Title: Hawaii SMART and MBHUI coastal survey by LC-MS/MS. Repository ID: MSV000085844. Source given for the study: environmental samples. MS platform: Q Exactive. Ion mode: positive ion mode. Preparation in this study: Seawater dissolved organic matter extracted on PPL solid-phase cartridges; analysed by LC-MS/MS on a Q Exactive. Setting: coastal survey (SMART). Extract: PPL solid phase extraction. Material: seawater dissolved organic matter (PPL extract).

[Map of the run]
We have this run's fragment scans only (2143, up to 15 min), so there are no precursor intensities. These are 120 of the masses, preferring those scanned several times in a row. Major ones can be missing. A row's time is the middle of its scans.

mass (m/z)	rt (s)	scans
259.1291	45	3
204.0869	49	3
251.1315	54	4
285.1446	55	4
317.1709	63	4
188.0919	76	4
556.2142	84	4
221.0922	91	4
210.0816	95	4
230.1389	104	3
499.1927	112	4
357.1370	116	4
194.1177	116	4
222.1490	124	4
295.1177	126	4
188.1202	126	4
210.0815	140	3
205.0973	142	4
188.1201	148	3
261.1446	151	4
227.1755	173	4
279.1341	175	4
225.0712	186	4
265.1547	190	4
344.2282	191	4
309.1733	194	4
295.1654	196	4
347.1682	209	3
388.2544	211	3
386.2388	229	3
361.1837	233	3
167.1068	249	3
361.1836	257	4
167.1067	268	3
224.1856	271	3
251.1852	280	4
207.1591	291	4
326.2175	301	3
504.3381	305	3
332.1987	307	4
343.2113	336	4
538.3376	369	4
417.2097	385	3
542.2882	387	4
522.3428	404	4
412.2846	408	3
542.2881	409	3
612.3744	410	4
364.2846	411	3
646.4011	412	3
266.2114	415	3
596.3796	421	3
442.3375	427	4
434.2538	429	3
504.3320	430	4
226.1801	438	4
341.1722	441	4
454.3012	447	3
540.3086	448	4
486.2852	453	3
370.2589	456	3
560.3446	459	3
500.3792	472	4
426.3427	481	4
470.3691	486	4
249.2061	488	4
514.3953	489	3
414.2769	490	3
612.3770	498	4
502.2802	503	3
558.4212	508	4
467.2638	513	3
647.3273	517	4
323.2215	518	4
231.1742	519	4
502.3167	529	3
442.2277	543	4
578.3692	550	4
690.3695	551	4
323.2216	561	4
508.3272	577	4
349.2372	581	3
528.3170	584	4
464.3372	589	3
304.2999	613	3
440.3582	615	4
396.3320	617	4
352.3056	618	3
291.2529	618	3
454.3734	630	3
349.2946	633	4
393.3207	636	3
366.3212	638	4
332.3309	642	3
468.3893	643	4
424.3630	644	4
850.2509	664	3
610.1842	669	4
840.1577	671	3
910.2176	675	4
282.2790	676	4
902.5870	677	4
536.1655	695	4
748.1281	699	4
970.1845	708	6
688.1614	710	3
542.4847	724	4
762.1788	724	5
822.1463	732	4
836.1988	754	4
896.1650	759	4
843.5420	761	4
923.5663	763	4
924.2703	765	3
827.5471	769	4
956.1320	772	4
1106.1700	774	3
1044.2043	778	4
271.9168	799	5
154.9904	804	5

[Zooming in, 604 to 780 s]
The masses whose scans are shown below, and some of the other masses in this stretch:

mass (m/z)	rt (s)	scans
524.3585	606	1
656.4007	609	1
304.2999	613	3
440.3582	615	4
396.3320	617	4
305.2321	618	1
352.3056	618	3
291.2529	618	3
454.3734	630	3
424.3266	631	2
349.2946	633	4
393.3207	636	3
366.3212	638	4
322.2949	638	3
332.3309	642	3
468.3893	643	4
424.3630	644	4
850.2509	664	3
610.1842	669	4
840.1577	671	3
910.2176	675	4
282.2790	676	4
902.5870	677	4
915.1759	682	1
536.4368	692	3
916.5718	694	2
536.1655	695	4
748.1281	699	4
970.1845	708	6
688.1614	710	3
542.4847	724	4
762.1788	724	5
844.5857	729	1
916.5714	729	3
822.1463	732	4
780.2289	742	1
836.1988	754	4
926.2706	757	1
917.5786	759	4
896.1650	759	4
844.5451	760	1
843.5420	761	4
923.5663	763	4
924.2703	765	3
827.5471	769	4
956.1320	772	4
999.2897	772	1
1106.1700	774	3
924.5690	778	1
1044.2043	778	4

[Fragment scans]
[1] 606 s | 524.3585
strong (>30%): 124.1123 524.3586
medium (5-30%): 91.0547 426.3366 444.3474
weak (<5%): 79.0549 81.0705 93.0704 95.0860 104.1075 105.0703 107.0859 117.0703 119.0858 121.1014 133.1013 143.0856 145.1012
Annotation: Tentative composition C29H50NO7+. This ion alone may not settle the call. Estimated probability 0.81.
Fragment ions: 79.0549 = C6H7+; 81.0705 = C6H9+; 91.0547 = C7H7+; 93.0704 = C7H9+; 95.0860 = C7H11+; 104.1075 = C5H14NO+; 105.0703 = C8H9+; 107.0859 = C8H11+; 117.0703 = C9H9+; 119.0858 = C9H11+; 121.1014 = C9H13+; 124.1123 = C8H14N+; 133.1013 = C10H13+; 143.0856 = C11H11+; 145.1012 = C11H13+; 426.3366 = C28H44NO2+; 444.3474 = C28H46NO3+ loss of CH4O4; 524.3586 = C29H50NO7+ precursor

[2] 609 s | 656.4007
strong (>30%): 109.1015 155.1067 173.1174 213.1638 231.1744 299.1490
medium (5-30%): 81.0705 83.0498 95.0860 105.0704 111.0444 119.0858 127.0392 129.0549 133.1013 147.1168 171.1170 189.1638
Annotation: Ion C34H58NO11+, likely [M+NH4]+ of C34H54O11; structure open. Estimated probability 0.85.
Fragment ions: 81.0705 = C6H9+; 83.0498 = C5H7O+; 95.0860 = C7H11+; 105.0704 = C8H9+; 109.1015 = C8H13+; 111.0444 = C6H7O2+; 119.0858 = C9H11+; 127.0392 = C6H7O3+; 129.0549 = C6H9O3+; 133.1013 = C10H13+; 147.1168 = C11H15+; 155.1067 = C9H15O2+; 171.1170 = C13H15+; 173.1174 = C9H17O3+; 189.1638 = C14H21+; 213.1638 = C16H21+; 231.1744 = C16H23O+; 299.1490 = C15H23O6+

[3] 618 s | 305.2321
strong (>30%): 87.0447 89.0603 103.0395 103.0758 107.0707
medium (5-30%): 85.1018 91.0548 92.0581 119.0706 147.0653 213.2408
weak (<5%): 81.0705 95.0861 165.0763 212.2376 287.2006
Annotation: Tentative composition C16H33O5+. Estimated probability 0.62.
Candidates for C16H32O5 [M+H]+, with the chance of each: 2-[2-(2-decoxyethoxy)ethoxy]acetic acid, CCCCCCCCCCOCCOCCOCC(=O)O (in silico) (15%); other (85%)
Fragment ions: 85.1018 = C6H13+; 87.0447 = C4H7O2+; 89.0603 = C4H9O2+; 91.0548 = C7H7+; 103.0395 = C4H7O3+; 103.0758 = C5H11O2+; 107.0707 = C4H11O3+; 119.0706 = C5H11O3+; 147.0653 = C6H11O4+

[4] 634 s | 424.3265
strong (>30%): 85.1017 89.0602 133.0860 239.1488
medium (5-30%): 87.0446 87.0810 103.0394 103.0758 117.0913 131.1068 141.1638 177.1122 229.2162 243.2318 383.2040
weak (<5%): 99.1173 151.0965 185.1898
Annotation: Tentatively CCCCCCCCCCCOCCOCCOCCOCCOCC(=O)O or a related isomer (C21H42O7, [M+NH4]+). Estimated probability 0.51. Likely class: Carboxylic acids and derivatives.
Candidates for C21H42O7 [M+NH4]+, with the chance of each: CCCCCCCCCCCOCCOCCOCCOCCOCC(=O)O (34%); CCCCCCCCCCCOC(=O)COCCOCCOCCOCCO (in silico) (3%); other (63%)
Fragment ions: 85.1017 = C6H13+; 87.0446 = C4H7O2+; 87.0810 = C5H11O+; 89.0602 = C4H9O2+; 99.1173 = C7H15+; 103.0394 = C4H7O3+; 103.0758 = C5H11O2+; 117.0913 = C6H13O2+; 131.1068 = C7H15O2+; 133.0860 = C6H13O3+; 141.1638 = C10H21+; 151.0965 = C6H15O4+; 177.1122 = C8H17O4+; 185.1898 = C12H25O+; 229.2162 = C14H29O2+; 239.1488 = C10H23O6+; 243.2318 = C15H31O2+

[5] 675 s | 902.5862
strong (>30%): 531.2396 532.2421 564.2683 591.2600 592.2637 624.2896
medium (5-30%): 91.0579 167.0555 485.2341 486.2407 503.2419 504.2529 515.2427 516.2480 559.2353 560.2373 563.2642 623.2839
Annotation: Tentative composition C56H77N4O6+. The selected precursor is its M+1 isotope peak.

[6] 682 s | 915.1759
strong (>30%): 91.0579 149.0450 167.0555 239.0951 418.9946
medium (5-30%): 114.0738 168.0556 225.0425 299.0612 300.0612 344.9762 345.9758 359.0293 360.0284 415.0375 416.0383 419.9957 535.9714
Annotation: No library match. Formula: undetermined. Low-mass fragments fit 168.0556 C10H6N3+, 149.0450 C5H9O5+.

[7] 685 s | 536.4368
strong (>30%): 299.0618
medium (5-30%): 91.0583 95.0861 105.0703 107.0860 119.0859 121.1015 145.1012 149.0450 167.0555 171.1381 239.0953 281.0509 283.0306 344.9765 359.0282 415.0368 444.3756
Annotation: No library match. Formula: undetermined. Low-mass fragments fit 171.1381 C10H19O2+, 149.0450 C5H9O5+, 145.1012 C11H13+, 121.1015 C9H13+, 119.0859 C9H11+, 107.0860 C8H11+, 105.0703 C8H9+, 95.0861 C7H11+.

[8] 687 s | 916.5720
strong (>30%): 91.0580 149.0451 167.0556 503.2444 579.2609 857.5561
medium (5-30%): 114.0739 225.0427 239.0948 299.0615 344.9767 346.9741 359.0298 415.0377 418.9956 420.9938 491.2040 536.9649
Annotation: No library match. Formula: undetermined. Low-mass fragments fit 149.0451 C5H9O5+.

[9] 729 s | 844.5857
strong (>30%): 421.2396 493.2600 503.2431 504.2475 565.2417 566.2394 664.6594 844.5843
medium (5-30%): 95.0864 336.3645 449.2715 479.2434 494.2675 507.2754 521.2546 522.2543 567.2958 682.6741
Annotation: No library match. Formula: undetermined.

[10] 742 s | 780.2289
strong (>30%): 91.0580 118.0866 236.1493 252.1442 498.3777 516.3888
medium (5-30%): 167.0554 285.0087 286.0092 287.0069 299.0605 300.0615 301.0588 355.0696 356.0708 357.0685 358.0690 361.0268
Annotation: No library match. Formula: undetermined. Low-mass fragments fit 118.0866 C5H12NO2+.

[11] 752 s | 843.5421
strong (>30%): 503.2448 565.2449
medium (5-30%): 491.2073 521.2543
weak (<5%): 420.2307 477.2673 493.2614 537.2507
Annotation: Ion C53H71N4O5+, likely [M+H]+ of C53H70N4O5; structure open. Estimated probability 0.78.
Candidates for C53H70N4O5 [M+H]+, with the chance of each: Aristophyll-C, C=Cc1c(C)c2cc3nc(c4c5[nH]c(cc6nc(cc1[nH]2)C(C)=C6CC)c(C)c5C(=O)OC4=O)C(CCC(=O)OCC=C(C)CCCC(C)CCCC(C)CCCC(C)C)C3C (39%); C=CC1=C(C)c2cc3[nH]c(c4c5[nH]c(cc6nc(cc1n2)C(C)=C6CC)c(C)c5C(=O)OC4=O)C(CCC(=O)OCC(C)=CCCC(C)CCCC(C)CCCC(C)CC)C3C (5%); other (56%)
Fragment ions: 503.2448 = C32H31N4O2+; 565.2449 = C33H33N4O5+

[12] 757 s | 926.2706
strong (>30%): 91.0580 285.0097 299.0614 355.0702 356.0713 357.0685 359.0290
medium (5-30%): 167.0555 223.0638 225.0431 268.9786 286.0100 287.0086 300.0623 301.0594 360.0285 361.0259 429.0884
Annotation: Reads as siloxane background ion. Estimated probability 0.95.

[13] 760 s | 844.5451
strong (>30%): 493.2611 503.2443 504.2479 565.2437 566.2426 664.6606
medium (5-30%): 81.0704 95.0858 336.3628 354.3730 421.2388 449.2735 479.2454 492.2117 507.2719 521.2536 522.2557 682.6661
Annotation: Tentative composition C53H71N4O5+. The selected precursor is its M+1 isotope peak.

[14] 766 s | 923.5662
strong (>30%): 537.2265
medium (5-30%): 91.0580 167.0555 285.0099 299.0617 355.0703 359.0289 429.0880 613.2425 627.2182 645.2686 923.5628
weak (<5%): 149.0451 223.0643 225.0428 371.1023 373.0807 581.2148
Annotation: Ion C56H76N4NaO6+, likely [M+Na]+ of C56H76N4O6; structure open. This ion alone may not settle the call. Estimated probability 0.86.
Fragment ions: 167.0555 = C5H11O6+; 355.0703 = C19H12N2NaO4+; 613.2425 = C35H34N4NaO5+; 645.2686 = C36H38N4NaO6+; 923.5628 = C56H76N4NaO6+ precursor

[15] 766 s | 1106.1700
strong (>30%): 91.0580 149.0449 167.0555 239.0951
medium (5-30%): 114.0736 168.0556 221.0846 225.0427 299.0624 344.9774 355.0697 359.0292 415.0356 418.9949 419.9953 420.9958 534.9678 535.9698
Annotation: Reads as siloxane background ion. Estimated probability 0.95.

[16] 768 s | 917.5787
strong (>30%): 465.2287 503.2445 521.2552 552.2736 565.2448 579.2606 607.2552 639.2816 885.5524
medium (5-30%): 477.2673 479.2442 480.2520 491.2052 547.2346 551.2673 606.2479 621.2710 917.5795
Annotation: Tentative composition C56H77N4O7+. Estimated probability 0.54.
Candidates for C56H76N4O7 [M+H]+, with the chance of each: C=Cc1c(C)c2cc3nc(c4c5nc(cc6[nH]c(cc1[nH]2)c(C)c6CC)C(C)=C5C(=O)OC4(OC)C(=O)OC)C(CCC(=O)OCC=C(C)CCCC(C)CCCC(C)CCCC(C)C)C3C (27%); C=Cc1c2[nH]c(c1C)C=C1N=C(C(=C(O)C(=O)OC)C3=NC(=CC4=NC(=C2)C(C)=C4CC)C(C)=C3C(=O)OC)C(CCC(=O)OCC=C(C)CCCC(C)CCCC(C)CCCC(C)C)C1C (4%); other (69%)
Fragment ions: 547.2346 = C33H31N4O4+; 551.2673 = C33H35N4O4+; 552.2736 = C33H36N4O4+•; 565.2448 = C33H33N4O5+; 579.2606 = C34H35N4O5+; 606.2479 = C35H34N4O6+•; 607.2552 = C35H35N4O6+; 621.2710 = C36H37N4O6+; 639.2816 = C36H39N4O7+; 885.5524 = C55H73N4O6+ loss of CH4O; 917.5795 = C56H77N4O7+ precursor

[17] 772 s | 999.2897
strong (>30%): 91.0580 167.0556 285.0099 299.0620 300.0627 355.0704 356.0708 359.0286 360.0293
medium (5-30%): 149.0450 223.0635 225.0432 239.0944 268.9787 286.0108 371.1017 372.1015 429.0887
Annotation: Reads as siloxane background ion. Estimated probability 0.95.

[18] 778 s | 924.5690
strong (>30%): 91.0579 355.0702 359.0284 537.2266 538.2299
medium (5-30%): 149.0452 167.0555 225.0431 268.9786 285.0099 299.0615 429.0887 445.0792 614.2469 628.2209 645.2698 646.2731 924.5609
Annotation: Reads as siloxane background ion. This scan alone may not settle the call. Estimated probability 0.93.

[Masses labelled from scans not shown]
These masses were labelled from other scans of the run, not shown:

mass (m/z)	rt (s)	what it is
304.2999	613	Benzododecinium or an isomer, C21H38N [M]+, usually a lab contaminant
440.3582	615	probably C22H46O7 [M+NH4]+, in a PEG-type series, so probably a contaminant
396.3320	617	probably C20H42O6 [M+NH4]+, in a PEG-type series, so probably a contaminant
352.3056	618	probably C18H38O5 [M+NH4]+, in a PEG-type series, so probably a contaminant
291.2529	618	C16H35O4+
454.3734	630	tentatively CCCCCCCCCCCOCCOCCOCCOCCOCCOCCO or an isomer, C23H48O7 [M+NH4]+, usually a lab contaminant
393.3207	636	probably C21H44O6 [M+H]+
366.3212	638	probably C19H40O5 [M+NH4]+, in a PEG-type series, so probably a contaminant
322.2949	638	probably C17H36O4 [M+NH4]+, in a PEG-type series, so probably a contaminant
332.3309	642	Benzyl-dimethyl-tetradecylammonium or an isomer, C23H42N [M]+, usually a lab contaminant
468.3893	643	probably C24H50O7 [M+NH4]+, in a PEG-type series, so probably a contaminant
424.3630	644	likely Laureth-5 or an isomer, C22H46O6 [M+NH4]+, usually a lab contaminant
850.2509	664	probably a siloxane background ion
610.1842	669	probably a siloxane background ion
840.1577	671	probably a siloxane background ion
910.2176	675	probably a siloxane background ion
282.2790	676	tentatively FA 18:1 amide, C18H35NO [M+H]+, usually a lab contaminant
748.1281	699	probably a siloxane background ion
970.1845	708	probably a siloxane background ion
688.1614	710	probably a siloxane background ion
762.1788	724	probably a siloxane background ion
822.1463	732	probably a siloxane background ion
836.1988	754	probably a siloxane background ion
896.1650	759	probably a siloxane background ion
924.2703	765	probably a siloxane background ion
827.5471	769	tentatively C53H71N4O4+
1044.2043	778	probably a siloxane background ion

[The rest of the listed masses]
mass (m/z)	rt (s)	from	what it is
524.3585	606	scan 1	tentatively C29H50NO7+
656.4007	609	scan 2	probably C34H54O11 [M+NH4]+
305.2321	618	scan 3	tentatively C16H33O5+
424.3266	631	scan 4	tentatively CCCCCCCCCCCOCCOCCOCCOCCOCC(=O)O or an isomer, C21H42O7 [M+NH4]+, usually a lab contaminant
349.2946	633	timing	probably [M+H]+ of the molecule that gives 366.3212 (C19H40O5), in a PEG-type series, so probably a contaminant
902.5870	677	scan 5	perhaps an isotope peak of C56H77N4O6+
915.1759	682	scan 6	unlabelled
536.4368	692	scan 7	unlabelled
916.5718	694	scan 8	unlabelled
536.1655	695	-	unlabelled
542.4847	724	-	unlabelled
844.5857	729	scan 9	unlabelled
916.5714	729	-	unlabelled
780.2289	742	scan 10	unlabelled
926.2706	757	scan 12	probably a siloxane background ion
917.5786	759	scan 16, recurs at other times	tentatively C56H77N4O7+ (perhaps background, or a peak's tail)
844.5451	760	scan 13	perhaps an isotope peak of C53H71N4O5+
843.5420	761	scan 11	probably C53H70N4O5 [M+H]+
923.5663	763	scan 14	probably C56H76N4O6 [M+Na]+
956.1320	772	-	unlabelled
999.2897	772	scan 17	probably a siloxane background ion
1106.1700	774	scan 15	probably a siloxane background ion
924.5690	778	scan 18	probably a siloxane background ion

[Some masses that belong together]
- At 638 s, 2 masses probably come from one molecule, C19H40O5, in a PEG-type series, so probably a contaminant: 366.3212 [M+NH4]+ and 349.2946 [M+H]+.